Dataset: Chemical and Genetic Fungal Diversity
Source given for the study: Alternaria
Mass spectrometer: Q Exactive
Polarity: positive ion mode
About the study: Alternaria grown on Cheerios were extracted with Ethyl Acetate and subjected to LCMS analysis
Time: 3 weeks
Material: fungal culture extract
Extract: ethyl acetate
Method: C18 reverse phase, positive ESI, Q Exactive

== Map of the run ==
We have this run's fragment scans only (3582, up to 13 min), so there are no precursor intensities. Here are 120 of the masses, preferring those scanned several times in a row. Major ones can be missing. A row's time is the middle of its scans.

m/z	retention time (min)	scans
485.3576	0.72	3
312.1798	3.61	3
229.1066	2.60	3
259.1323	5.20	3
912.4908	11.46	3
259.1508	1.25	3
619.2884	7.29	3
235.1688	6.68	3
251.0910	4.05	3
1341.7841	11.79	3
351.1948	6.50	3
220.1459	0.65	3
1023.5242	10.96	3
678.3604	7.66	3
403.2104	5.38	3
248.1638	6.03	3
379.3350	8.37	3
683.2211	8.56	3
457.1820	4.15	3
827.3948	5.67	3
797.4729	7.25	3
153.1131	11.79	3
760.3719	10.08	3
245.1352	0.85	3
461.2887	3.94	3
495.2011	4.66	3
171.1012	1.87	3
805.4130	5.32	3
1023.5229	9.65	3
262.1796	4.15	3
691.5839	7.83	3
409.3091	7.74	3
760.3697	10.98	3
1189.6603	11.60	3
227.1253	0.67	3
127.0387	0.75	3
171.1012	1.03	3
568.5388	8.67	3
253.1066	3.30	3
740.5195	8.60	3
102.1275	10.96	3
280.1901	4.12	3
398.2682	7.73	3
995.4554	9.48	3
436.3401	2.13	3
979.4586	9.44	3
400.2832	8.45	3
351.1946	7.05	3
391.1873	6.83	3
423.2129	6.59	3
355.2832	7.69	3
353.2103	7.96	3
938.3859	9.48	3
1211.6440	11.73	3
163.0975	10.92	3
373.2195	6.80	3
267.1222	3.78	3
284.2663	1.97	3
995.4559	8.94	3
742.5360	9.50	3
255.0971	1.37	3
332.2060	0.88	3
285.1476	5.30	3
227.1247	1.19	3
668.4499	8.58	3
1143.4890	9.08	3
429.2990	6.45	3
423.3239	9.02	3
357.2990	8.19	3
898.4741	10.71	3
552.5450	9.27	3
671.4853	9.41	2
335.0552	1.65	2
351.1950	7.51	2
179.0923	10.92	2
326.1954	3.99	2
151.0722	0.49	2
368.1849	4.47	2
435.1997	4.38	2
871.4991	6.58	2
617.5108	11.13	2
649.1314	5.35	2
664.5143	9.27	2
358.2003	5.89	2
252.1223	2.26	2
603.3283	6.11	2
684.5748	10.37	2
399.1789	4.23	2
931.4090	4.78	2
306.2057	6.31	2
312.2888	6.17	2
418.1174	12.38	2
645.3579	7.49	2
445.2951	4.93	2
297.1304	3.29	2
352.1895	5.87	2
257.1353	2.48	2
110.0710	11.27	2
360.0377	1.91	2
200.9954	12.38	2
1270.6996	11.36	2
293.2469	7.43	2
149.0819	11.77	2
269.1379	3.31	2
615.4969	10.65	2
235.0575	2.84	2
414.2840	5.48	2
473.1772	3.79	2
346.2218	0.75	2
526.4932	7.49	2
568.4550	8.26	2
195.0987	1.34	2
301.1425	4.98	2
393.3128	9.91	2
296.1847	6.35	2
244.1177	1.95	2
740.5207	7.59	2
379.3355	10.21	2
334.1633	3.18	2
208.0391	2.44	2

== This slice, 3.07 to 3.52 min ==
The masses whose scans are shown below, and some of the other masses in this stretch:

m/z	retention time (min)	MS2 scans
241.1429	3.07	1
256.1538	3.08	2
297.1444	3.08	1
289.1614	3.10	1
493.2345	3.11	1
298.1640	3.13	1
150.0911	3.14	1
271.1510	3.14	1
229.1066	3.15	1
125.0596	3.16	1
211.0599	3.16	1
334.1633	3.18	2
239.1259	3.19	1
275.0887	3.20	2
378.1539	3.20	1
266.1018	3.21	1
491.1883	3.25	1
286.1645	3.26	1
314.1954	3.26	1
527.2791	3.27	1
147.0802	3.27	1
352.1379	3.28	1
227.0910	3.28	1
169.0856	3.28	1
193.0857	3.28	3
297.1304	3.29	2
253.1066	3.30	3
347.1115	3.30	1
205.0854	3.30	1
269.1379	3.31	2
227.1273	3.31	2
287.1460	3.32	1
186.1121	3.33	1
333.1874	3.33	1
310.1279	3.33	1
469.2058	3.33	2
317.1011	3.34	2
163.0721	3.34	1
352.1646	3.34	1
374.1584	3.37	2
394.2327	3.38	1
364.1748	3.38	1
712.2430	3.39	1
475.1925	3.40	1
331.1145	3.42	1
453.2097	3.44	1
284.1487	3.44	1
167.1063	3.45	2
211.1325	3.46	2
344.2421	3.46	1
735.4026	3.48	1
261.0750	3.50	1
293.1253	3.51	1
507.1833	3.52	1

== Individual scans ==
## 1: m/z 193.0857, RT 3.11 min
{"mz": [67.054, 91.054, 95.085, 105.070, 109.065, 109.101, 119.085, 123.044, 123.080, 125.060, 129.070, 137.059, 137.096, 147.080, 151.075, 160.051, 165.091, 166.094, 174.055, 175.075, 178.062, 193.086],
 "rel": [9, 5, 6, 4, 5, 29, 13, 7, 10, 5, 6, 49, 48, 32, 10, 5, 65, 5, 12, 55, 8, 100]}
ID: The ion is C11H13O3+.
Peaks:
193.086 = C11H13O3+ (precursor)
178.062 = C10H10O3+•
175.075 = C11H11O2+ (H2O lost)
165.091 = C10H13O2+ (CO lost)
151.075 = C9H11O2+ (C2H2O lost)
147.080 = C10H11O+ (CH2O2 lost)
137.096 = C9H13O+ (C2O2 lost)
137.059 = C8H9O2+ (C3H4O lost)
129.070 = C10H9+ (CH2O2 + H2O lost)
125.060 = C7H9O2+ (C4H4O lost)
123.080 = C8H11O+ (C3H2O2 lost)
123.044 = C7H7O2+ (C4H6O lost)
119.085 = C9H11+ (C2H2O3 lost)
109.101 = C8H13+ (C3O3 lost)
109.065 = C7H9O+ (C4H4O2 lost)
105.070 = C8H9+ (C3H4O3 lost)
95.085 = C7H11+ (C4H2O3 lost)
91.054 = C7H7+ (C4H6O3 lost)
67.054 = C5H7+ (C6H6O3 lost)

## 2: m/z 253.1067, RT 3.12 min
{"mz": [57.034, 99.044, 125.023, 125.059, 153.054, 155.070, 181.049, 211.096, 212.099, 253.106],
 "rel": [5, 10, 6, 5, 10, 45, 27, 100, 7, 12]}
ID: The ion is C13H17O5+.
Peaks:
253.106 = C13H17O5+ (precursor)
211.096 = C11H15O4+ (C2H2O lost)
181.049 = C9H9O4+ (C4H8O lost)
155.070 = C8H11O3+ (C5H6O2 lost)
153.054 = C8H9O3+ (C5H8O2 lost)
125.059 = C7H9O2+ (C6H8O3 lost)
125.023 = C6H5O3+ (C7H12O2 lost)
99.044 = C5H7O2+ (C8H10O3 lost)
57.034 = C3H5O+ (C10H12O4 lost)

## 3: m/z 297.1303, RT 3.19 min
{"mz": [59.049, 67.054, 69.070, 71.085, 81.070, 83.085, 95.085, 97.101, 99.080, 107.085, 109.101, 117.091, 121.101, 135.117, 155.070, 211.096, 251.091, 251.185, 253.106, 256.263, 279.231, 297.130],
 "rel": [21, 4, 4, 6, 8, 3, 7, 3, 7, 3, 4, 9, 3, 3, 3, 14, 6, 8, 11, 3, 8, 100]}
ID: Tentative composition C13H22NaO6+. Another ion of the same compound would help confirm this.
Peaks:
297.130 = C13H22NaO6+ (precursor)
211.096 = C11H15O4+
155.070 = C8H11O3+ (C5H11NaO3 lost)
135.117 = C10H15+ (C3H7NaO6 lost)
121.101 = C9H13+ (C4H9NaO6 lost)
117.091 = C6H13O2+ (C7H9NaO4 lost)
109.101 = C8H13+ (C5H9NaO6 lost)
107.085 = C8H11+ (C5H11NaO6 lost)
99.080 = C6H11O+ (C7H11NaO5 lost)
97.101 = C7H13+
95.085 = C7H11+
83.085 = C6H11+
81.070 = C6H9+
71.085 = C5H11+
69.070 = C5H9+
67.054 = C5H7+
59.049 = C3H7O+

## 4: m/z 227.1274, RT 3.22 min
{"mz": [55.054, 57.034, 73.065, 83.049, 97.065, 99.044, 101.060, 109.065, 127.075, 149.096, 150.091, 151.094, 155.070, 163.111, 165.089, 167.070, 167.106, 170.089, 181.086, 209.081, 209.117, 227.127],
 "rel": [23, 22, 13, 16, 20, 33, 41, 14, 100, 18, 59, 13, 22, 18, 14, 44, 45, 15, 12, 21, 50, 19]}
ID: C12H19O4+; most likely C12H18O4 as [M+H]+. No structure assigned.
Peaks:
227.127 = C12H19O4+ (precursor)
209.117 = C12H17O3+ (H2O lost)
181.086 = C10H13O3+ (C2H6O lost)
167.106 = C10H15O2+ (C2H4O2 lost)
167.070 = C9H11O3+ (C3H8O lost)
163.111 = C11H15O+ (CH2O2 + H2O lost)
155.070 = C8H11O3+ (C4H8O lost)
149.096 = C10H13O+ (C2H6O3 lost)
127.075 = C7H11O2+ (C5H8O2 lost)
109.065 = C7H9O+ (C5H10O3 lost)
101.060 = C5H9O2+ (C7H10O2 lost)
99.044 = C5H7O2+ (C7H12O2 lost)
97.065 = C6H9O+ (C6H10O3 lost)
83.049 = C5H7O+ (C7H12O3 lost)
73.065 = C4H9O+ (C8H10O3 lost)
57.034 = C3H5O+ (C9H14O3 lost)
55.054 = C4H7+ (C8H12O4 lost)

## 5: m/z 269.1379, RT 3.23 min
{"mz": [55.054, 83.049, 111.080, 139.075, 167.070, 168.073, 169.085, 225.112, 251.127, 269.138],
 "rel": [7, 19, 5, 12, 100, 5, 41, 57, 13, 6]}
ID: The ion is C14H21O5+.
Peaks:
269.138 = C14H21O5+ (precursor)
251.127 = C14H19O4+ (H2O lost)
225.112 = C12H17O4+ (C2H4O lost)
169.085 = C9H13O3+ (C5H8O2 lost)
167.070 = C9H11O3+ (C5H10O2 lost)
139.075 = C8H11O2+ (C6H10O3 lost)
111.080 = C7H11O+ (C7H10O4 lost)
83.049 = C5H7O+ (C9H14O4 lost)
55.054 = C4H7+

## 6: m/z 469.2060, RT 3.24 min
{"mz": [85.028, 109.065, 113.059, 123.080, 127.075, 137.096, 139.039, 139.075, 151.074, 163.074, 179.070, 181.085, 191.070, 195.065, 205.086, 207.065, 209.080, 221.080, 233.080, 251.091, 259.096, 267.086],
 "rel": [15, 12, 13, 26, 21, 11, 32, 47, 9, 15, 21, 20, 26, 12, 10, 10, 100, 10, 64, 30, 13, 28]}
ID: The ion is C23H33O10+.
Peaks:
267.086 = C13H15O6+
259.096 = C15H15O4+
251.091 = C13H15O5+
233.080 = C13H13O4+
221.080 = C12H13O4+
209.080 = C11H13O4+
207.065 = C11H11O4+
205.086 = C12H13O3+
195.065 = C10H11O4+
191.070 = C11H11O3+
181.085 = C10H13O3+
179.070 = C10H11O3+
163.074 = C10H11O2+
151.074 = C9H11O2+
139.075 = C8H11O2+
139.039 = C7H7O3+
137.096 = C9H13O+
127.075 = C7H11O2+
123.080 = C8H11O+
113.059 = C6H9O2+
109.065 = C7H9O+
85.028 = C4H5O2+

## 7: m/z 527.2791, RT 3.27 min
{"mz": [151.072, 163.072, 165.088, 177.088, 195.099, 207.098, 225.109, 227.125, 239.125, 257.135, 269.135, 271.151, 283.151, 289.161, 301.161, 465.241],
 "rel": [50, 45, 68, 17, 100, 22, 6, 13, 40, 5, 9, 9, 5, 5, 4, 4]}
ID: Unassigned.

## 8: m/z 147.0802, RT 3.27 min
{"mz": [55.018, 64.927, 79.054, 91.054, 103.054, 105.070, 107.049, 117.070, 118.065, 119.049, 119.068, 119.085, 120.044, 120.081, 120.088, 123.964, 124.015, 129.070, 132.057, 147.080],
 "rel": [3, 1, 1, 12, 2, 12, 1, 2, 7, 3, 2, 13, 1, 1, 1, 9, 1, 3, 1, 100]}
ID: The ion is C10H11O+. May be an in-source fragment.
Peaks:
147.080 = C10H11O+ (precursor)
129.070 = C10H9+ (H2O lost)
119.085 = C9H11+ (CO lost)
119.049 = C8H7O+ (C2H4 lost)
117.070 = C9H9+ (CH2O lost)
107.049 = C7H7O+ (C3H4 lost)
105.070 = C8H9+ (C2H2O lost)
103.054 = C8H7+ (C2H4O lost)
91.054 = C7H7+ (C3H4O lost)
79.054 = C6H7+ (C4H4O lost)
55.018 = C3H3O+ (C7H8 lost)

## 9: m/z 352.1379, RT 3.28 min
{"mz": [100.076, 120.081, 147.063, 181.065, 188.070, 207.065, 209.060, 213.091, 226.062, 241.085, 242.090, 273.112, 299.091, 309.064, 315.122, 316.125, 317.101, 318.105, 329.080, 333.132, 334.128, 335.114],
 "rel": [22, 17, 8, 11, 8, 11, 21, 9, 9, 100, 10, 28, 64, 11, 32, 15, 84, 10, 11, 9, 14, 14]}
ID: The ion is C17H22NO7+.
Peaks:
334.128 = C17H20NO6+ (H2O lost)
317.101 = C17H17O6+ (H2O + NH3 lost)
299.091 = C17H15O5+ (2 H2O + NH3 lost)
273.112 = C16H17O4+ (CH5NO3 lost)
241.085 = C15H13O3+
213.091 = C14H13O2+ (C3H9NO5 lost)
209.060 = C14H9O2+
207.065 = C11H11O4+ (C6H11NO3 lost)
188.070 = C11H10NO2+ (C6H12O5 lost)
181.065 = C13H9O+

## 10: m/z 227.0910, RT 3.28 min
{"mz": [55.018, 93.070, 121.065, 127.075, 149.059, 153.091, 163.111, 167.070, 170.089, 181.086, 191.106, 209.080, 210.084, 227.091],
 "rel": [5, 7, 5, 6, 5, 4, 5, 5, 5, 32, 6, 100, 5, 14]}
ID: C11H15O5+; most likely C11H14O5 as [M+H]+. No structure assigned. Class: Pyrans.
Peaks:
227.091 = C11H15O5+ (precursor)
209.080 = C11H13O4+ (H2O lost)
181.086 = C10H13O3+ (CH2O2 lost)
167.070 = C9H11O3+ (C2H4O2 lost)
153.091 = C9H13O2+ (C2H2O3 lost)
149.059 = C9H9O2+ (C2H6O3 lost)
127.075 = C7H11O2+ (C4H4O3 lost)
121.065 = C8H9O+ (C3H6O4 lost)
93.070 = C7H9+ (C4H6O5 lost)
55.018 = C3H3O+ (C8H12O4 lost)

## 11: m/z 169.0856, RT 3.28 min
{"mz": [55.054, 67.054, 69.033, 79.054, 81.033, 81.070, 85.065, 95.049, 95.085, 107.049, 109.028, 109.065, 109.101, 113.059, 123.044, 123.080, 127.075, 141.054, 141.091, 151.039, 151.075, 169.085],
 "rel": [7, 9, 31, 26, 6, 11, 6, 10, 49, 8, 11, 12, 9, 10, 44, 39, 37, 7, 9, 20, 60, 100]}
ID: The ion is C9H13O3+.
Peaks:
169.085 = C9H13O3+ (precursor)
151.075 = C9H11O2+ (H2O lost)
141.091 = C8H13O2+ (CO lost)
141.054 = C7H9O3+ (C2H4 lost)
127.075 = C7H11O2+ (C2H2O lost)
123.080 = C8H11O+ (CH2O2 lost)
123.044 = C7H7O2+ (C2H6O lost)
113.059 = C6H9O2+ (C3H4O lost)
109.065 = C7H9O+ (C2H4O2 lost)
109.028 = C6H5O2+ (C3H8O lost)
107.049 = C7H7O+ (C2H6O2 lost)
95.085 = C7H11+ (C2H2O3 lost)
95.049 = C6H7O+ (C3H6O2 lost)
85.065 = C5H9O+ (C4H4O2 lost)
81.070 = C6H9+ (C3H4O3 lost)
81.033 = C5H5O+ (C4H8O2 lost)
79.054 = C6H7+ (C3H6O3 lost)
69.033 = C4H5O+ (C5H8O2 lost)
67.054 = C5H7+ (C4H6O3 lost)
55.054 = C4H7+ (C5H6O3 lost)

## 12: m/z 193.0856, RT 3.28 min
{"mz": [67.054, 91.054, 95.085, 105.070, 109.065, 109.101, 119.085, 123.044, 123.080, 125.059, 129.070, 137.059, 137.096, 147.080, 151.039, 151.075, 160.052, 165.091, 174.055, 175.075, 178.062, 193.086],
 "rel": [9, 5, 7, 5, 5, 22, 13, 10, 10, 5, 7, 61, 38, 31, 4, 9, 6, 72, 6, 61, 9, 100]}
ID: The ion is C11H13O3+.
Peaks:
193.086 = C11H13O3+ (precursor)
178.062 = C10H10O3+•
175.075 = C11H11O2+ (H2O lost)
165.091 = C10H13O2+ (CO lost)
151.075 = C9H11O2+ (C2H2O lost)
151.039 = C8H7O3+ (C3H6 lost)
147.080 = C10H11O+ (CH2O2 lost)
137.096 = C9H13O+ (C2O2 lost)
137.059 = C8H9O2+ (C3H4O lost)
129.070 = C10H9+ (CH2O2 + H2O lost)
125.059 = C7H9O2+ (C4H4O lost)
123.080 = C8H11O+ (C3H2O2 lost)
123.044 = C7H7O2+ (C4H6O lost)
119.085 = C9H11+ (C2H2O3 lost)
109.101 = C8H13+ (C3O3 lost)
109.065 = C7H9O+ (C4H4O2 lost)
105.070 = C8H9+ (C3H4O3 lost)
95.085 = C7H11+ (C4H2O3 lost)
91.054 = C7H7+ (C4H6O3 lost)
67.054 = C5H7+ (C6H6O3 lost)

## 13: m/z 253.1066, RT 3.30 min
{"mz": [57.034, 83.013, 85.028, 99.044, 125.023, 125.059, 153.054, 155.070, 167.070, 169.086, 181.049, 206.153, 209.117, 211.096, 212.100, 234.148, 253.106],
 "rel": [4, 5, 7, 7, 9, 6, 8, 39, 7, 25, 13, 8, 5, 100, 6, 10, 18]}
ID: C13H17O5+; most likely C13H16O5 as [M+H]+. No structure assigned. Class: Pyrans.
Structure candidates for C13H16O5 [M+H]+, most likely first:
CC(=O)C(C)C(=O)C(C)c1cc(O)c(C)c(=O)o1 (in silico): 0.15
none of these: 0.85
Peaks:
253.106 = C13H17O5+ (precursor)
211.096 = C11H15O4+ (C2H2O lost)
209.117 = C12H17O3+ (CO2 lost)
181.049 = C9H9O4+ (C4H8O lost)
169.086 = C9H13O3+ (C4H4O2 lost)
167.070 = C9H11O3+ (C4H6O2 lost)
155.070 = C8H11O3+ (C5H6O2 lost)
153.054 = C8H9O3+ (C5H8O2 lost)
125.059 = C7H9O2+ (C6H8O3 lost)
125.023 = C6H5O3+ (C7H12O2 lost)
99.044 = C5H7O2+ (C8H10O3 lost)
85.028 = C4H5O2+ (C9H12O3 lost)
83.013 = C4H3O2+ (C9H14O3 lost)
57.034 = C3H5O+ (C10H12O4 lost)

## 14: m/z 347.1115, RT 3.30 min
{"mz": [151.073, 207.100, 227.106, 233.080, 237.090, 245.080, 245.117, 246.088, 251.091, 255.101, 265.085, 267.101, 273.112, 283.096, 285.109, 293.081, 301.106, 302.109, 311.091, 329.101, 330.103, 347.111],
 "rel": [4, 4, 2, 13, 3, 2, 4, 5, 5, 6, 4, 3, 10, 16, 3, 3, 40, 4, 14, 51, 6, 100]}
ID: C18H19O7+; most likely C18H18O7 as [M+H]+. No structure assigned.
Peaks:
347.111 = C18H19O7+ (precursor)
329.101 = C18H17O6+ (H2O lost)
311.091 = C18H15O5+ (2 H2O lost)
301.106 = C17H17O5+ (CH2O2 lost)
293.081 = C18H13O4+ (3 H2O lost)
283.096 = C17H15O4+ (CH2O2 + H2O lost)
273.112 = C16H17O4+ (C2H2O3 lost)
267.101 = C17H15O3+ (CH4O4 lost)
265.085 = C17H13O3+
255.101 = C16H15O3+ (C2H4O4 lost)
251.091 = C13H15O5+ (C5H4O2 lost)
246.088 = C14H14O4+•
245.117 = C15H17O3+ (C3H2O4 lost)
245.080 = C14H13O4+ (C4H6O3 lost)
237.090 = C16H13O2+ (C2H6O5 lost)
233.080 = C13H13O4+ (C5H6O3 lost)
227.106 = C15H15O2+ (C3H4O5 lost)

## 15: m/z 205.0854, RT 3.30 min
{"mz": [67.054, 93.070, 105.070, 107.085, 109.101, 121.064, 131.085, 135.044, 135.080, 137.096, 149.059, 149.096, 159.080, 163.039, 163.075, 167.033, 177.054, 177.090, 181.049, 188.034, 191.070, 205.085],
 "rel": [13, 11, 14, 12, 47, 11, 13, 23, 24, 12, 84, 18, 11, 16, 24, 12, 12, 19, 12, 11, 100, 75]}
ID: The ion is C12H13O3+.
Peaks:
205.085 = C12H13O3+ (precursor)
191.070 = C11H11O3+ (CH2 lost)
177.090 = C11H13O2+ (CO lost)
177.054 = C10H9O3+ (C2H4 lost)
163.075 = C10H11O2+ (C2H2O lost)
163.039 = C9H7O3+ (C3H6 lost)
159.080 = C11H11O+ (CH2O2 lost)
149.096 = C10H13O+ (C2O2 lost)
149.059 = C9H9O2+ (C3H4O lost)
135.080 = C9H11O+ (C3H2O2 lost)
135.044 = C8H7O2+ (C4H6O lost)
131.085 = C10H11+ (C2H2O3 lost)
121.064 = C8H9O+ (C4H4O2 lost)
107.085 = C8H11+ (C4H2O3 lost)
105.070 = C8H9+ (C4H4O3 lost)
93.070 = C7H9+ (C5H4O3 lost)
67.054 = C5H7+ (C7H6O3 lost)

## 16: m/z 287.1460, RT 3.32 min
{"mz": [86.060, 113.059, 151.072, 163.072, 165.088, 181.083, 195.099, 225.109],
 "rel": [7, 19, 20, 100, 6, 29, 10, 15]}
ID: By mass alone: 86.060 C4H8NO+.

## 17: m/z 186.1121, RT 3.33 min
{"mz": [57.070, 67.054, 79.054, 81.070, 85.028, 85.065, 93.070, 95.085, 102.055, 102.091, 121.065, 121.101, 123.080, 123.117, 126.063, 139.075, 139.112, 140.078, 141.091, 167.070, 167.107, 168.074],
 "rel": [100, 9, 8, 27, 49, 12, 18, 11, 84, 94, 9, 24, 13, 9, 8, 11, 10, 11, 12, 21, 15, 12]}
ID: C9H16NO3+; most likely C9H15NO3 as [M+H]+. No structure assigned.
Structure candidates for C9H15NO3 [M+H]+, most likely first:
CC(=O)CC(=O)NC(=O)CC(C)C (in silico): 0.07
2-methyl-N-(3-oxobutanoyl)butanamide, CCC(C)C(=O)NC(=O)CC(C)=O: 0.06
N-(3-oxobutanoyl)pentanamide, CCCCC(=O)NC(=O)CC(C)=O: 0.04
none of these: 0.83
Peaks:
141.091 = C8H13O2+ (CH3NO lost)
139.075 = C8H11O2+ (CH5NO lost)
123.080 = C8H11O+ (CH5NO2 lost)
121.065 = C8H9O+
102.091 = C5H12NO+ (C4H4O2 lost)
102.055 = C4H8NO2+ (C5H8O lost)
95.085 = C7H11+ (C2H5NO3 lost)
93.070 = C7H9+ (C2H7NO3 lost)
85.065 = C5H9O+ (C4H7NO2 lost)
85.028 = C4H5O2+ (C5H11NO lost)
81.070 = C6H9+ (C3H7NO3 lost)
79.054 = C6H7+ (C3H9NO3 lost)
67.054 = C5H7+ (C4H9NO3 lost)
57.070 = C4H9+ (C5H7NO3 lost)

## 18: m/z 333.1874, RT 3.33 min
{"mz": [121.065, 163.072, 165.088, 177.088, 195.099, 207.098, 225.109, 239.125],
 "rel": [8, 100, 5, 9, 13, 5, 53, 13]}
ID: C12H25N6O5+; most likely C12H24N6O5 as [M+H]+. No structure assigned.
Structure candidates for C12H24N6O5 [M+H]+, most likely first:
COCN(COC)c1nc(NCO)nc(N(COC)COC)n1: 0.47
COCNc1nc(N(CO)COC)nc(N(COC)COC)n1: 0.30
none of these: 0.23
Peaks:
239.125 = C9H15N6O2+
177.088 = C7H9N6+
165.088 = C6H9N6+
163.072 = C6H7N6+
121.065 = C8H9O+

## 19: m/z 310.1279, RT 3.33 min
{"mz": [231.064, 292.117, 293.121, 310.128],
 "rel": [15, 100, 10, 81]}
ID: C15H20NO6+; most likely C15H19NO6 as [M+H]+. No structure assigned.
Peaks:
310.128 = C15H20NO6+ (precursor)
292.117 = C15H18NO5+ (H2O lost)
231.064 = C13H11O4+

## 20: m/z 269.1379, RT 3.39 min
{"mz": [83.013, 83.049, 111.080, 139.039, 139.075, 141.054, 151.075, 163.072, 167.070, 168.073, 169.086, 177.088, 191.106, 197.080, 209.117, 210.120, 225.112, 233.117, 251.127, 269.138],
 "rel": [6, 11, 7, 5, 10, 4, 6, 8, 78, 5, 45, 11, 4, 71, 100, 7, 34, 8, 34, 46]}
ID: The ion is C14H21O5+.
Peaks:
269.138 = C14H21O5+ (precursor)
251.127 = C14H19O4+ (H2O lost)
233.117 = C14H17O3+ (2 H2O lost)
225.112 = C12H17O4+ (C2H4O lost)
209.117 = C12H17O3+ (C2H4O2 lost)
197.080 = C10H13O4+ (C4H8O lost)
191.106 = C12H15O2+ (C2H6O3 lost)
169.086 = C9H13O3+ (C5H8O2 lost)
167.070 = C9H11O3+ (C5H10O2 lost)
151.075 = C9H11O2+ (C5H10O3 lost)
141.054 = C7H9O3+ (C7H12O2 lost)
139.075 = C8H11O2+ (C6H10O3 lost)
139.039 = C7H7O3+ (C7H14O2 lost)
111.080 = C7H11O+ (C7H10O4 lost)
83.049 = C5H7O+ (C9H14O4 lost)
83.013 = C4H3O2+ (C10H18O3 lost)

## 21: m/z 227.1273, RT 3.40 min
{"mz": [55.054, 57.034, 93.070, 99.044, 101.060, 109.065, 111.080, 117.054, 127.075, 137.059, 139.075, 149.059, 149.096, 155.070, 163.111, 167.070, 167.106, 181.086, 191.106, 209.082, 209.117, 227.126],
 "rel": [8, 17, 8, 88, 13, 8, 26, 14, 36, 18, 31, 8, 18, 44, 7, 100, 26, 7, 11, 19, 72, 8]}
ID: The ion is C12H19O4+.
Peaks:
227.126 = C12H19O4+ (precursor)
209.117 = C12H17O3+ (H2O lost)
191.106 = C12H15O2+ (2 H2O lost)
181.086 = C10H13O3+ (C2H6O lost)
167.106 = C10H15O2+ (C2H4O2 lost)
167.070 = C9H11O3+ (C3H8O lost)
163.111 = C11H15O+ (CH2O2 + H2O lost)
155.070 = C8H11O3+ (C4H8O lost)
149.096 = C10H13O+ (C2H6O3 lost)
149.059 = C9H9O2+
139.075 = C8H11O2+ (C4H8O2 lost)
137.059 = C8H9O2+ (C4H10O2 lost)
127.075 = C7H11O2+ (C5H8O2 lost)
117.054 = C5H9O3+ (C7H10O lost)
111.080 = C7H11O+ (C5H8O3 lost)
109.065 = C7H9O+ (C5H10O3 lost)
101.060 = C5H9O2+ (C7H10O2 lost)
99.044 = C5H7O2+ (C7H12O2 lost)
93.070 = C7H9+ (C5H10O4 lost)
57.034 = C3H5O+ (C9H14O3 lost)
55.054 = C4H7+ (C8H12O4 lost)

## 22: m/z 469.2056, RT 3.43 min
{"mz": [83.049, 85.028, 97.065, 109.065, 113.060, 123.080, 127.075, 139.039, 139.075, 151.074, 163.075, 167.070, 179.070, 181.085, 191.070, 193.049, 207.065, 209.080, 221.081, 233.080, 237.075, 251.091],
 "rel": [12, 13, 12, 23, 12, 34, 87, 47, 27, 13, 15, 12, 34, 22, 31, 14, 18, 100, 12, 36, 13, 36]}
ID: The ion is C23H33O10+.
Peaks:
251.091 = C13H15O5+
237.075 = C12H13O5+
233.080 = C13H13O4+
221.081 = C12H13O4+
209.080 = C11H13O4+
207.065 = C11H11O4+
193.049 = C10H9O4+
191.070 = C11H11O3+
181.085 = C10H13O3+
179.070 = C10H11O3+
167.070 = C9H11O3+
163.075 = C10H11O2+
151.074 = C9H11O2+
139.075 = C8H11O2+
139.039 = C7H7O3+
127.075 = C7H11O2+
123.080 = C8H11O+
113.060 = C6H9O2+
109.065 = C7H9O+
97.065 = C6H9O+
85.028 = C4H5O2+
83.049 = C5H7O+

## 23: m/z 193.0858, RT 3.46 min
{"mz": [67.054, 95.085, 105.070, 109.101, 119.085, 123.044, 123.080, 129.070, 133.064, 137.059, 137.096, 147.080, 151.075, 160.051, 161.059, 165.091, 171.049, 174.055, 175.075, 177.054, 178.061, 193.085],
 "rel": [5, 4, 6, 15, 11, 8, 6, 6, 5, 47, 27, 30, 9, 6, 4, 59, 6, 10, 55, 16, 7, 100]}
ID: The ion is C11H13O3+.
Peaks:
193.085 = C11H13O3+ (precursor)
178.061 = C10H10O3+•
177.054 = C10H9O3+ (CH4 lost)
175.075 = C11H11O2+ (H2O lost)
165.091 = C10H13O2+ (CO lost)
161.059 = C10H9O2+ (CH4O lost)
151.075 = C9H11O2+ (C2H2O lost)
147.080 = C10H11O+ (CH2O2 lost)
137.096 = C9H13O+ (C2O2 lost)
137.059 = C8H9O2+ (C3H4O lost)
133.064 = C9H9O+ (C2H4O2 lost)
129.070 = C10H9+ (CH2O2 + H2O lost)
123.080 = C8H11O+ (C3H2O2 lost)
123.044 = C7H7O2+ (C4H6O lost)
119.085 = C9H11+ (C2H2O3 lost)
109.101 = C8H13+ (C3O3 lost)
105.070 = C8H9+ (C3H4O3 lost)
95.085 = C7H11+ (C4H2O3 lost)
67.054 = C5H7+ (C6H6O3 lost)

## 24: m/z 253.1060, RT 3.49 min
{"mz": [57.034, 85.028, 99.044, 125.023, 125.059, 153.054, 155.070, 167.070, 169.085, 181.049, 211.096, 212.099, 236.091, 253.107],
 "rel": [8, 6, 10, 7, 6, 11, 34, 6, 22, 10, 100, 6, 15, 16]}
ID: C13H17O5+; most likely C13H16O5 as [M+H]+. No structure assigned. Class: Pyrans.
Structure candidates for C13H16O5 [M+H]+, most likely first:
CC(=O)C(C)C(=O)C(C)c1cc(O)c(C)c(=O)o1 (in silico): 0.15
none of these: 0.85
Peaks:
253.107 = C13H17O5+ (precursor)
211.096 = C11H15O4+ (C2H2O lost)
181.049 = C9H9O4+ (C4H8O lost)
169.085 = C9H13O3+ (C4H4O2 lost)
167.070 = C9H11O3+ (C4H6O2 lost)
155.070 = C8H11O3+ (C5H6O2 lost)
153.054 = C8H9O3+ (C5H8O2 lost)
125.059 = C7H9O2+ (C6H8O3 lost)
125.023 = C6H5O3+ (C7H12O2 lost)
99.044 = C5H7O2+ (C8H10O3 lost)
85.028 = C4H5O2+ (C9H12O3 lost)
57.034 = C3H5O+ (C10H12O4 lost)

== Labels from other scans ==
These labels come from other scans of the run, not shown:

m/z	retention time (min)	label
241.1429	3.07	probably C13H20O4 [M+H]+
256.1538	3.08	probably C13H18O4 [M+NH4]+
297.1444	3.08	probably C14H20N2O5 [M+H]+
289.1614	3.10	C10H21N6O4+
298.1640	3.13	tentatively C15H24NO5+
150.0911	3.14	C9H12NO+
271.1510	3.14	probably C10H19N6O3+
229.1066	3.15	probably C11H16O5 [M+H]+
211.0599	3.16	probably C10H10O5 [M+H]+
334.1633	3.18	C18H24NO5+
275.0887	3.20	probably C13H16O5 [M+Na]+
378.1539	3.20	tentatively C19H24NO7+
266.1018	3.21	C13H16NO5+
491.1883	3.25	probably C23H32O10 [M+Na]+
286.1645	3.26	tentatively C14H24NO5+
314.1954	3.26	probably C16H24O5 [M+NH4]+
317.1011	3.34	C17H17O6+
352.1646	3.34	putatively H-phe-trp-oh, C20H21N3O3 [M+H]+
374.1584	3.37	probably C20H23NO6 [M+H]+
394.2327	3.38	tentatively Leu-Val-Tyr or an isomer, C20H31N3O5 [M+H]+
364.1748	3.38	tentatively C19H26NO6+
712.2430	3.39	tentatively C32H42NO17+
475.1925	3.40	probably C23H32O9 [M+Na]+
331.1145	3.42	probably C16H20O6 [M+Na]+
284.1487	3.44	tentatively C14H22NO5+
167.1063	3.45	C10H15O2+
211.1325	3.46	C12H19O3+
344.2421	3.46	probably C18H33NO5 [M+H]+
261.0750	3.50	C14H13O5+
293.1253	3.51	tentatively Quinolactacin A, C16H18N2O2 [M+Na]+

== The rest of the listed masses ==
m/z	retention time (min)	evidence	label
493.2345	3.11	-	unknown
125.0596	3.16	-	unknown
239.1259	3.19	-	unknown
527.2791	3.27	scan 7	unknown
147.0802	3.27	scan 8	C10H11O+
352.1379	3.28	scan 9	C17H22NO7+
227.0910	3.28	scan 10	probably C11H14O5 [M+H]+
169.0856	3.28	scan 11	C9H13O3+
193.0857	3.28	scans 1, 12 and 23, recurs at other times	C11H13O3+ (perhaps background, or a peak's tail)
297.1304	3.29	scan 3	tentatively C13H22NaO6+
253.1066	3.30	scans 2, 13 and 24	probably C13H16O5 [M+H]+
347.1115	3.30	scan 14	probably C18H18O7 [M+H]+
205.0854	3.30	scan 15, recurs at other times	C12H13O3+ (perhaps background, or a peak's tail)
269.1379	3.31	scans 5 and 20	C14H21O5+
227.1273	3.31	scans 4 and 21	probably C12H18O4 [M+H]+
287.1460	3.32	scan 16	unknown
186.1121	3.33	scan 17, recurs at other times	probably C9H15NO3 [M+H]+ (perhaps background, or a peak's tail)
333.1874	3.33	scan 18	probably C12H24N6O5 [M+H]+
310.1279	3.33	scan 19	probably C15H19NO6 [M+H]+
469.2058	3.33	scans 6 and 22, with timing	probably [M+H]+ of the molecule that gives 491.1883 (C23H32O10)
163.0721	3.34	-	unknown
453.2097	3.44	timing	probably [M+H]+ of the molecule that gives 475.1925 (C23H32O9)
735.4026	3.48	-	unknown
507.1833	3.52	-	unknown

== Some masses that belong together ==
- At 3.25 min, 2 masses probably come from one molecule, C23H32O10: 491.1883 [M+Na]+ and 469.2058 [M+H]+.
- At 3.40 min, 2 masses probably come from one molecule, C23H32O9: 475.1925 [M+Na]+ and 453.2097 [M+H]+.